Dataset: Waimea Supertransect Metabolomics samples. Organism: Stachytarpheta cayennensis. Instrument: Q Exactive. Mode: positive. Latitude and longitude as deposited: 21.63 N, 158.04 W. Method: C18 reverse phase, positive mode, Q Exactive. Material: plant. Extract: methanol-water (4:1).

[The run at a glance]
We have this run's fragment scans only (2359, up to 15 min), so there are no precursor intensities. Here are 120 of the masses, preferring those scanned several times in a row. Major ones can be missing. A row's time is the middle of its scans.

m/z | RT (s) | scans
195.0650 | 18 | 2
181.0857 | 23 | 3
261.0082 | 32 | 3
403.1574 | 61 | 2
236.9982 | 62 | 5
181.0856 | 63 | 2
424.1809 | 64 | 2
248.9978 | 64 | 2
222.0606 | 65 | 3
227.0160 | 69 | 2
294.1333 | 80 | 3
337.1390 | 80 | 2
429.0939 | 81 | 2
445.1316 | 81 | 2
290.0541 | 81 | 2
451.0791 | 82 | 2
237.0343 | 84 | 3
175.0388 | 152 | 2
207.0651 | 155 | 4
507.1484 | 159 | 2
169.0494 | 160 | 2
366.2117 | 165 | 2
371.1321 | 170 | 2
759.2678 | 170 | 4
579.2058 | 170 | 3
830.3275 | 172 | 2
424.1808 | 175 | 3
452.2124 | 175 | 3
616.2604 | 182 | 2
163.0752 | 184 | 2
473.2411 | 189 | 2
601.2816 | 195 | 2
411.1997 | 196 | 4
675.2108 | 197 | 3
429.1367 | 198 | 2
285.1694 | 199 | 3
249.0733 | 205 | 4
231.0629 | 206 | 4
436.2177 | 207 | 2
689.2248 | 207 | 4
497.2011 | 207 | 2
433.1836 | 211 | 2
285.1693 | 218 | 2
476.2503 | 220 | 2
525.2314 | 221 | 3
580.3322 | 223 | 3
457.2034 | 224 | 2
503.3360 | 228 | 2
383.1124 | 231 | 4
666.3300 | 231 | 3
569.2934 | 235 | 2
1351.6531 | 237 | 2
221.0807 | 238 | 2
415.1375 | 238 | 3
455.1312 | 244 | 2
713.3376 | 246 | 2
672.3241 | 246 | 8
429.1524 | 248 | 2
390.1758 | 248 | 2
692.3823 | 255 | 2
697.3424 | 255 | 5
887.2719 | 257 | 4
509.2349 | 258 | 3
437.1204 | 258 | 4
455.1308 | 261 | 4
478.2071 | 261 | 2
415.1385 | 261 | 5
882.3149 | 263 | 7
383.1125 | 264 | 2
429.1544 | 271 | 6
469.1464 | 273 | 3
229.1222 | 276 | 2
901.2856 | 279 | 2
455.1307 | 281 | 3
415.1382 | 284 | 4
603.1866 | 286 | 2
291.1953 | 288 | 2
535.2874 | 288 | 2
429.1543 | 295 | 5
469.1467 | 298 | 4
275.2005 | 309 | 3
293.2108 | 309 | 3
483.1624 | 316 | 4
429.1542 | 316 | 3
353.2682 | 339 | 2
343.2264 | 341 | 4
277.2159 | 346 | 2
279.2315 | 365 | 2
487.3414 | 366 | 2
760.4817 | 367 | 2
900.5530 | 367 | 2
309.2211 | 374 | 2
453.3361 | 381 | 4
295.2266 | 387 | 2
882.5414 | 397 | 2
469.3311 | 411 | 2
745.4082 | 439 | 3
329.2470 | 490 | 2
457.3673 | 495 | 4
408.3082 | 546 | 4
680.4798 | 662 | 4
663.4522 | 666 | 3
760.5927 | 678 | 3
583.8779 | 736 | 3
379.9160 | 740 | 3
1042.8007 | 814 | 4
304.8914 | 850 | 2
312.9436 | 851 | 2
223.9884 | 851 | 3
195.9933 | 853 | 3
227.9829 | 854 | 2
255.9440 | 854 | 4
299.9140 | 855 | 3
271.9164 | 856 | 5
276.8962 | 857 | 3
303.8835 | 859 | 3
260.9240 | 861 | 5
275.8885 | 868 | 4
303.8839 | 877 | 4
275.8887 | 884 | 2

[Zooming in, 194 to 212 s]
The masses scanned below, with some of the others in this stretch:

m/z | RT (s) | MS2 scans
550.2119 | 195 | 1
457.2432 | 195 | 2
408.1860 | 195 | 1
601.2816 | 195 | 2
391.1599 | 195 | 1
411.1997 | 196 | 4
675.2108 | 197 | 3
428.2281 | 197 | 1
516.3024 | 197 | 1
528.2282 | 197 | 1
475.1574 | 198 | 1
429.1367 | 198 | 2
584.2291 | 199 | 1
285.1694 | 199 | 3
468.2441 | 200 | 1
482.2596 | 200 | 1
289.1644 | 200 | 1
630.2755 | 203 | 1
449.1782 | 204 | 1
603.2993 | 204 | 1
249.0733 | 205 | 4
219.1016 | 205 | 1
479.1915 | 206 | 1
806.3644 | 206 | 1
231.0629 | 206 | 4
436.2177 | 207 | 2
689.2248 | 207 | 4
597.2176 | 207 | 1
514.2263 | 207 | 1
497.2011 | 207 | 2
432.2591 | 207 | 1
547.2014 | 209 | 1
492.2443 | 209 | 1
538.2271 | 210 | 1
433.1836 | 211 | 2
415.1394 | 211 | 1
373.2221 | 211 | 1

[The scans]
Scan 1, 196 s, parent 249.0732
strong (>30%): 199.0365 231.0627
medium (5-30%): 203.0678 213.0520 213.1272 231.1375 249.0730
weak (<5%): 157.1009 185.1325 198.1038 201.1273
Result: The ion is C11H14NaO5+. Estimated probability 0.94. Class: Prenol lipids. Possibly formed in the source.
Peak formulas, by exact mass: 249.0730: precursor; 231.0627: C11H12NaO4+ (loss of H2O); 203.0678: C10H12NaO3+ (loss of CH2O2)

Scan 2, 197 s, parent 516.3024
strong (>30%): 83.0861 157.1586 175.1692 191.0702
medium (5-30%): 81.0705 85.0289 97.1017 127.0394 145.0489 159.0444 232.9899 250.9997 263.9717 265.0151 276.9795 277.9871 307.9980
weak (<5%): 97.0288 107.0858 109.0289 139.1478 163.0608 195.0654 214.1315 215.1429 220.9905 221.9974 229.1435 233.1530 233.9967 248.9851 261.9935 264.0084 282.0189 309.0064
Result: Likely formula C22H42O12 ([M+NH4]+, ion C22H46NO12+). Estimated probability 0.94. Class: Fatty Acyls.
Peak formulas, by exact mass: 215.1429: C15H19O+; 195.0654: C10H11O4+; 191.0702: C11H11O3+; 175.1692: C10H23O2+; 159.0444: C10H7O2+; 157.1586: C10H21O+; 145.0489: C6H9O4+; 127.0394: C6H7O3+; 97.1017: C7H13+; 97.0288: C5H5O2+; 85.0289: C4H5O2+; 83.0861: C6H11+; 81.0705: C6H9+

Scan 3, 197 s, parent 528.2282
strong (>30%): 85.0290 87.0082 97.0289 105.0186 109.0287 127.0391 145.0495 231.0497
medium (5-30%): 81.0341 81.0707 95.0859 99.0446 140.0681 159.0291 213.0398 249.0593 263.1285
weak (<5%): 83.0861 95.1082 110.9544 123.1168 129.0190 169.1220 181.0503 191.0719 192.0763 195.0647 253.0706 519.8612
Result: Likely formula C21H34O14 ([M+NH4]+, ion C21H38NO14+). Estimated probability 0.98.
Peak formulas, by exact mass: 263.1285: C15H19O4+; 231.0497: C9H11O7+; 213.0398: C9H9O6+; 181.0503: C9H9O4+; 159.0291: C6H7O5+; 145.0495: C6H9O4+; 127.0391: C6H7O3+; 109.0287: C6H5O2+; 105.0186: C3H5O4+; 99.0446: C5H7O2+; 97.0289: C5H5O2+; 95.0859: C7H11+; 87.0082: C3H3O3+; 85.0290: C4H5O2+; 81.0707: C6H9+; 81.0341: C5H5O+

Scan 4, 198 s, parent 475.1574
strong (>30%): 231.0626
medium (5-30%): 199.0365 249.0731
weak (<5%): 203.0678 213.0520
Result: The ion is C22H28NaO10+. Estimated probability 0.98. Class: Prenol lipids.
Peak formulas, by exact mass: 249.0731: C11H14NaO5+; 231.0626: C11H12NaO4+; 213.0520: C11H10NaO3+; 199.0365: C10H8NaO3+

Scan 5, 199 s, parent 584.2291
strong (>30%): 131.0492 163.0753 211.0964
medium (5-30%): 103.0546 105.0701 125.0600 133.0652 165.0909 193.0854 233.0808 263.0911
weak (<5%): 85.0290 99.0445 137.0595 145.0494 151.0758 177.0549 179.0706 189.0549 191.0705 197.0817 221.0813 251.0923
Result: Low-mass fragments fit 125.0600 C7H9O2+, 105.0701 C8H9+, 103.0546 C8H7+. Candidate ion formulas, none certain: C34H34NO8+, score 0.08.

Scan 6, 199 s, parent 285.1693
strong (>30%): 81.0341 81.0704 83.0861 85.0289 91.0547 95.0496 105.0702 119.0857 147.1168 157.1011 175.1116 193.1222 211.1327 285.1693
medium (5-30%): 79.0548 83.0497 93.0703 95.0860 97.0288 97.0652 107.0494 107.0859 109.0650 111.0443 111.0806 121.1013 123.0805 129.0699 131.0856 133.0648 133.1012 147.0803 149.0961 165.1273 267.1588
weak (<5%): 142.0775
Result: The ion is C15H25O5+. Estimated probability 1.00. Class: Fatty Acyls.
Peak formulas, by exact mass: 285.1693: precursor; 267.1588: C15H23O4+ (loss of H2O); 211.1327: C12H19O3+ (loss of C3H6O2); 193.1222: C12H17O2+ (loss of C3H8O3); 175.1116: C12H15O+; 165.1273: C11H17O+ (loss of C4H8O4); 157.1011: C12H13+; 149.0961: C10H13O+ (loss of C5H12O4); 147.1168: C11H15+ (loss of C4H10O5); 147.0803: C10H11O+; 133.1012: C10H13+ (loss of C5H12O5); 133.0648: C9H9O+; 131.0856: C10H11+; 129.0699: C10H9+; 123.0805: C8H11O+ (loss of C7H14O4); 121.1013: C9H13+ (loss of C6H12O5); 119.0857: C9H11+ (loss of C6H14O5); 111.0806: C7H11O+ (loss of C8H14O4); 111.0443: C6H7O2+ (loss of C9H18O3); 109.0650: C7H9O+ (loss of C8H16O4); 107.0859: C8H11+ (loss of C7H14O5); 107.0494: C7H7O+ (loss of C8H18O4); 105.0702: C8H9+ (loss of C7H16O5); 97.0652: C6H9O+ (loss of C9H16O4); 97.0288: C5H5O2+ (loss of C10H20O3); 95.0860: C7H11+ (loss of C8H14O5); 95.0496: C6H7O+ (loss of C9H18O4); 93.0703: C7H9+ (loss of C8H16O5); 91.0547: C7H7+ (loss of C8H18O5); 85.0289: C4H5O2+; 83.0861: C6H11+; 83.0497: C5H7O+; 81.0704: C6H9+; 81.0341: C5H5O+; 79.0548: C6H7+

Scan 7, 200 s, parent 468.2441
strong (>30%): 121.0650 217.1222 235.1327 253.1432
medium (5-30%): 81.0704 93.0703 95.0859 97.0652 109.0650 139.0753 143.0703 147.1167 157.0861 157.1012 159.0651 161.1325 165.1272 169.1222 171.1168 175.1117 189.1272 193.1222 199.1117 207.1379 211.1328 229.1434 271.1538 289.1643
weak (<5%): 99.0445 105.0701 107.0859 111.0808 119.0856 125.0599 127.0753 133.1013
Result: Likely formula C20H34O11 ([M+NH4]+, ion C20H38NO11+). Estimated probability 0.99.
Peak formulas, by exact mass: 289.1643: C14H25O6+ (loss of C6H13NO5); 271.1538: C14H23O5+ (loss of C6H15NO6); 253.1432: C14H21O4+; 235.1327: C14H19O3+; 229.1434: C12H21O4+; 217.1222: C14H17O2+; 211.1328: C12H19O3+; 207.1379: C13H19O2+; 199.1117: C14H15O+; 193.1222: C12H17O2+; 189.1272: C13H17O+; 175.1117: C12H15O+; 171.1168: C13H15+; 169.1222: C10H17O2+; 165.1272: C11H17O+; 161.1325: C12H17+; 159.0651: C7H11O4+; 157.1012: C12H13+; 157.0861: C8H13O3+; 147.1167: C11H15+; 143.0703: C7H11O3+; 139.0753: C8H11O2+; 133.1013: C10H13+; 125.0599: C7H9O2+; 121.0650: C8H9O+; 119.0856: C9H11+; 109.0650: C7H9O+; 107.0859: C8H11+; 105.0701: C8H9+; 99.0445: C5H7O2+; 97.0652: C6H9O+; 95.0859: C7H11+; 93.0703: C7H9+; 81.0704: C6H9+

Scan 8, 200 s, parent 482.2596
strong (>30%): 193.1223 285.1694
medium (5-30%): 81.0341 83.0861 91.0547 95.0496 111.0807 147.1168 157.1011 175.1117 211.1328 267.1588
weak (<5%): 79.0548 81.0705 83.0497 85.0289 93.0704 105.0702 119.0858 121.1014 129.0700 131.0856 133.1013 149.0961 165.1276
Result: Likely formula C21H36O11 ([M+NH4]+, ion C21H40NO11+). Estimated probability 0.98.
Peak formulas, by exact mass: 285.1694: C15H25O5+ (loss of C6H15NO6); 211.1328: C12H19O3+; 193.1223: C12H17O2+; 175.1117: C12H15O+; 157.1011: C12H13+; 147.1168: C11H15+; 133.1013: C10H13+; 119.0858: C9H11+; 111.0807: C7H11O+; 105.0702: C8H9+; 95.0496: C6H7O+; 91.0547: C7H7+; 83.0861: C6H11+; 81.0341: C5H5O+

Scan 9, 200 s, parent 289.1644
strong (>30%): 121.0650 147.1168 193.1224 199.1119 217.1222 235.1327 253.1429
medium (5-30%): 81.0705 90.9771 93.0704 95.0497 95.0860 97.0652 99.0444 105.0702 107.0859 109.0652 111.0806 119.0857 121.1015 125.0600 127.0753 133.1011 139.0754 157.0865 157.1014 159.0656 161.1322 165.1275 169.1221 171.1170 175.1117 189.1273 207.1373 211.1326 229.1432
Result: Likely formula C14H24O6 ([M+H]+, ion C14H25O6+). Estimated probability 0.99.
Candidates for C14H24O6 [M+H]+, with the chance of each: 3,10-dihydroxy-4,9-dimethyldodec-6-enedioic acid, CC(CC=CCC(C)C(O)CC(=O)O)C(O)CC(=O)O: 0.30; none of these: 0.70
Peak formulas, by exact mass: 253.1429: C14H21O4+ (loss of 2 H2O); 235.1327: C14H19O3+ (loss of 3 H2O); 229.1432: C12H21O4+ (loss of C2H4O2); 217.1222: C14H17O2+; 211.1326: C12H19O3+ (loss of C2H6O3); 207.1373: C13H19O2+; 199.1119: C14H15O+; 193.1224: C12H17O2+; 189.1273: C13H17O+; 175.1117: C12H15O+; 171.1170: C13H15+; 169.1221: C10H17O2+ (loss of C4H8O4); 165.1275: C11H17O+ (loss of C3H8O5); 161.1322: C12H17+; 159.0656: C7H11O4+ (loss of C7H14O2); 157.1014: C12H13+; 157.0865: C8H13O3+ (loss of C6H12O3); 147.1168: C11H15+; 139.0754: C8H11O2+ (loss of C6H14O4); 133.1011: C10H13+; 127.0753: C7H11O2+ (loss of C7H14O4); 125.0600: C7H9O2+ (loss of C7H16O4); 121.1015: C9H13+ (loss of C5H12O6); 121.0650: C8H9O+; 119.0857: C9H11+; 111.0806: C7H11O+ (loss of C7H14O5); 109.0652: C7H9O+ (loss of C7H16O5); 107.0859: C8H11+ (loss of C6H14O6); 105.0702: C8H9+; 99.0444: C5H7O2+ (loss of C9H18O4); 97.0652: C6H9O+ (loss of C8H16O5); 95.0860: C7H11+ (loss of C7H14O6); 95.0497: C6H7O+ (loss of C8H18O5); 93.0704: C7H9+ (loss of C7H16O6); 81.0705: C6H9+

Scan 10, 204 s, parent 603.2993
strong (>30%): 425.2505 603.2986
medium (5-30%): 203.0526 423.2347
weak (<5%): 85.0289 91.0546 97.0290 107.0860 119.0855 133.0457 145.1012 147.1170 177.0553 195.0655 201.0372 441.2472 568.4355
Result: Likely formula C27H48O13 ([M+Na]+, ion C27H48NaO13+). Estimated probability 0.96.
Candidates for C27H48O13 [M+Na]+, with the chance of each: C=CC(C)(CCC=C(C)CCC(OC1OC(CO)C(O)C(O)C1O)C(C)(C)O)OC1OC(CO)C(O)C(O)C1O (in silico): 0.13; C=CC(C)(CCC=C(C)CCC(O)C(C)(C)OC1OC(CO)C(O)C(O)C1O)OC1OC(CO)C(O)C(O)C1O (in silico): 0.05; none of these: 0.82
Peak formulas, by exact mass: 603.2986: precursor; 425.2505: C21H38NaO7+ (loss of C6H10O6); 423.2347: C21H36NaO7+ (loss of C6H12O6); 203.0526: C6H12NaO6+; 195.0655: C10H11O4+; 97.0290: C5H5O2+; 85.0289: C4H5O2+

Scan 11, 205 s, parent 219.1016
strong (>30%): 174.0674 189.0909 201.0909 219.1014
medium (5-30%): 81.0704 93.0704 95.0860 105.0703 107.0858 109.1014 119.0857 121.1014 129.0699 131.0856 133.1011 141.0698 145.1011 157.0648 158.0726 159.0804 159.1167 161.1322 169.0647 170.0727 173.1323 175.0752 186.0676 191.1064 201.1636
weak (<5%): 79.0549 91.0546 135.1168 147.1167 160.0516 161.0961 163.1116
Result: The ion is C13H15O3+. Estimated probability 1.00.
Peak formulas, by exact mass: 219.1014: precursor; 201.0909: C13H13O2+ (loss of H2O); 191.1064: C12H15O2+ (loss of CO); 189.0909: C12H13O2+ (loss of CH2O); 186.0676: C12H10O2+•; 175.0752: C11H11O2+ (loss of C2H4O); 174.0674: C11H10O2+•; 169.0647: C12H9O+; 159.0804: C11H11O+ (loss of C2H4O2); 157.0648: C11H9O+ (loss of C2H6O2); 147.1167: C11H15+ (loss of C2O3); 145.1011: C11H13+ (loss of C2H2O3); 141.0698: C11H9+ (loss of C2H6O3); 133.1011: C10H13+ (loss of C3H2O3); 131.0856: C10H11+ (loss of C3H4O3); 129.0699: C10H9+ (loss of C3H6O3); 121.1014: C9H13+ (loss of C4H2O3); 119.0857: C9H11+ (loss of C4H4O3); 107.0858: C8H11+ (loss of C5H4O3); 105.0703: C8H9+ (loss of C5H6O3); 95.0860: C7H11+ (loss of C6H4O3); 93.0704: C7H9+ (loss of C6H6O3); 91.0546: C7H7+ (loss of C6H8O3); 81.0704: C6H9+ (loss of C7H6O3)

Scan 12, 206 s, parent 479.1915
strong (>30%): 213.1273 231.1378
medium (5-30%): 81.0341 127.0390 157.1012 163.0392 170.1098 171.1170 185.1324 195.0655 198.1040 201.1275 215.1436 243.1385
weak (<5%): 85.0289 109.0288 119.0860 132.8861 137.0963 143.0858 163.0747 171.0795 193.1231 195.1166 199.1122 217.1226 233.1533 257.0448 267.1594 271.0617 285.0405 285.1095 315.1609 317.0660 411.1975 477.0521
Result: The ion is C24H31O10+. Estimated probability 0.91.
Peak formulas, by exact mass: 243.1385: C16H19O2+; 231.1378: C15H19O2+; 215.1436: C15H19O+; 213.1273: C15H17O+; 201.1275: C14H17O+; 199.1122: C14H15O+; 198.1040: C14H14O+•; 195.0655: C10H11O4+; 185.1324: C14H17+; 171.1170: C13H15+; 163.0392: C9H7O3+; 157.1012: C12H13+; 143.0858: C11H11+; 127.0390: C6H7O3+; 81.0341: C5H5O+

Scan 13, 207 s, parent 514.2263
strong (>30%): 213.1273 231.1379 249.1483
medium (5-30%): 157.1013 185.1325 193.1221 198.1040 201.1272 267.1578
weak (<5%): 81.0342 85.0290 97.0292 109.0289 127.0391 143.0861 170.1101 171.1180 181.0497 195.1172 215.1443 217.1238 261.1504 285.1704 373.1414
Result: Likely formula C24H32O11 ([M+NH4]+, ion C24H36NO11+). Estimated probability 0.97.
Peak formulas, by exact mass: 285.1704: C15H25O5+; 249.1483: C15H21O3+; 231.1379: C15H19O2+; 213.1273: C15H17O+; 201.1272: C14H17O+; 198.1040: C14H14O+•; 193.1221: C12H17O2+; 185.1325: C14H17+; 181.0497: C9H9O4+; 157.1013: C12H13+; 127.0391: C6H7O3+; 85.0290: C4H5O2+

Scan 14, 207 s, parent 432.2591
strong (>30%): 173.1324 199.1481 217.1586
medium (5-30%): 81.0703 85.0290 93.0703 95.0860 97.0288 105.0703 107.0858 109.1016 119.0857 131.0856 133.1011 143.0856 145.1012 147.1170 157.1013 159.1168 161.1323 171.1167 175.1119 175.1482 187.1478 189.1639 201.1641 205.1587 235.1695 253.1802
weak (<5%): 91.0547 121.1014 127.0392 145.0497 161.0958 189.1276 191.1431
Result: Likely formula C21H34O8 ([M+NH4]+, ion C21H38NO8+). Estimated probability 0.99. Class: Prenol lipids.
Peak formulas, by exact mass: 253.1802: C15H25O3+ (loss of C6H13NO5); 235.1695: C15H23O2+ (loss of C6H15NO6); 217.1586: C15H21O+; 205.1587: C14H21O+; 201.1641: C15H21+; 199.1481: C15H19+; 191.1431: C13H19O+; 189.1639: C14H21+; 187.1478: C14H19+; 175.1482: C13H19+; 175.1119: C12H15O+; 173.1324: C13H17+; 171.1167: C13H15+; 161.1323: C12H17+; 159.1168: C12H15+; 157.1013: C12H13+; 147.1170: C11H15+; 145.1012: C11H13+; 143.0856: C11H11+; 133.1011: C10H13+; 131.0856: C10H11+; 121.1014: C9H13+; 119.0857: C9H11+; 109.1016: C8H13+; 107.0858: C8H11+; 105.0703: C8H9+; 97.0288: C5H5O2+; 95.0860: C7H11+; 93.0703: C7H9+; 85.0290: C4H5O2+; 81.0703: C6H9+

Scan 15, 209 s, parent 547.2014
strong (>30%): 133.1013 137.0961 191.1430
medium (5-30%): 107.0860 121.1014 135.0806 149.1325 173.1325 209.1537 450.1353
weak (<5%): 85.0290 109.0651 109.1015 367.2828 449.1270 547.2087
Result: Candidate ion formulas, none certain: C37H27N2O3+, score 0.78. Top candidate: [M+H]+ of C37H26N2O3. If C37H27N2O3+: peaks explained: 137.0961 C9H13O+, 135.0806 C9H11O+, 133.1013 C10H13+, 121.1014 C9H13+, 107.0860 C8H11+.

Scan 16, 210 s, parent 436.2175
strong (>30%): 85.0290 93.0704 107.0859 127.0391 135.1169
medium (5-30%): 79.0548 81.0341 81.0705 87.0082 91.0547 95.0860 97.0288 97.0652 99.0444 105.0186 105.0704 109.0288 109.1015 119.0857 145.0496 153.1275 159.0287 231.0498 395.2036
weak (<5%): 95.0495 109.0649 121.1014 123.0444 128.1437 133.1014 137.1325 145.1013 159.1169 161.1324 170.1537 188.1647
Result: Likely formula C19H30O10 ([M+NH4]+, ion C19H34NO10+). Estimated probability 0.99.
Candidates for C19H30O10 [M+NH4]+, with the chance of each: CC(C)C1=CC(OC2OC(COC(=O)CC(=O)O)C(O)C(O)C2O)C(C)(O)CC1: 0.11; CC(C)C1=C(OC2OC(COC(=O)CC(=O)O)C(O)C(O)C2O)CC(C)(O)CC1: 0.04; none of these: 0.85
Peak formulas, by exact mass: 231.0498: C9H11O7+; 188.1647: C10H22NO2+; 159.0287: C6H7O5+; 153.1275: C10H17O+; 145.0496: C6H9O4+; 135.1169: C10H15+; 127.0391: C6H7O3+; 119.0857: C9H11+; 109.1015: C8H13+; 109.0288: C6H5O2+; 107.0859: C8H11+; 105.0704: C8H9+; 105.0186: C3H5O4+; 99.0444: C5H7O2+; 97.0652: C6H9O+; 97.0288: C5H5O2+; 95.0860: C7H11+; 95.0495: C6H7O+; 93.0704: C7H9+; 91.0547: C7H7+; 87.0082: C3H3O3+; 85.0290: C4H5O2+; 81.0705: C6H9+; 81.0341: C5H5O+; 79.0548: C6H7+

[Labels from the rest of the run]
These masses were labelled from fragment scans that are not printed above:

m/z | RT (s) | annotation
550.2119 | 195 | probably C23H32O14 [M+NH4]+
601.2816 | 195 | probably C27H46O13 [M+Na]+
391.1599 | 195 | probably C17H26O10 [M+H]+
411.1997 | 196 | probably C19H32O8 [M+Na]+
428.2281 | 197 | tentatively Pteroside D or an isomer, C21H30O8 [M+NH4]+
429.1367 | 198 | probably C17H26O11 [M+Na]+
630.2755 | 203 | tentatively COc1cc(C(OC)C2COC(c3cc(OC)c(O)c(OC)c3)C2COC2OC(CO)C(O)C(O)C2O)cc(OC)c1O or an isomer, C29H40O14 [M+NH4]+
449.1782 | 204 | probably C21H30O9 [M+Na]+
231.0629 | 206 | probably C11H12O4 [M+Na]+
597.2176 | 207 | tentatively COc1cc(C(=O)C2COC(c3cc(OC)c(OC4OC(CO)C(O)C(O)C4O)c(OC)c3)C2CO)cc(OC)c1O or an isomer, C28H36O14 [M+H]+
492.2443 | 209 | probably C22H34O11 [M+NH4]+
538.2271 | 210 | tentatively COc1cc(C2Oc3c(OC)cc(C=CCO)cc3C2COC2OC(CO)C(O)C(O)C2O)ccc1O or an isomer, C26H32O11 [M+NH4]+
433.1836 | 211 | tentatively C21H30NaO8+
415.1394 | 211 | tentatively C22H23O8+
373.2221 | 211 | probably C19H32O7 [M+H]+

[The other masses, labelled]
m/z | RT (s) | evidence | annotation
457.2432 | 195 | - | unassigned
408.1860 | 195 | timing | probably [M+NH4]+ of the molecule that gives 391.1599 (C17H26O10)
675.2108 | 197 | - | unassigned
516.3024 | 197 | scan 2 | probably C22H42O12 [M+NH4]+
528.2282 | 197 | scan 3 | probably C21H34O14 [M+NH4]+
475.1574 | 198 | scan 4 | C22H28NaO10+
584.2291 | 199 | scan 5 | unassigned
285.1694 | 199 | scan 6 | C15H25O5+
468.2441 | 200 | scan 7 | probably C20H34O11 [M+NH4]+
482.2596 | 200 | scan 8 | probably C21H36O11 [M+NH4]+
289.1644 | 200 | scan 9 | probably C14H24O6 [M+H]+
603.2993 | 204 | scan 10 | probably C27H48O13 [M+Na]+
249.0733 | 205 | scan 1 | C11H14NaO5+
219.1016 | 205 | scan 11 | C13H15O3+
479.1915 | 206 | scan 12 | C24H31O10+
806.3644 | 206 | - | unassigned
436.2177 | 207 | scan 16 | probably C19H30O10 [M+NH4]+
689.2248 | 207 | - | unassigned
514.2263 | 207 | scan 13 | probably C24H32O11 [M+NH4]+
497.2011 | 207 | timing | probably [M+H]+ of the molecule that gives 514.2263 (C24H32O11)
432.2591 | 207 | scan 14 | probably C21H34O8 [M+NH4]+
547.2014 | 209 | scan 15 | unassigned

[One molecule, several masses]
- At 195 s, 2 masses probably come from one molecule, C17H26O10: 391.1599 [M+H]+ and 408.1860 [M+NH4]+.
- At 207 s, 2 masses probably come from one molecule, C24H32O11: 514.2263 [M+NH4]+ and 497.2011 [M+H]+.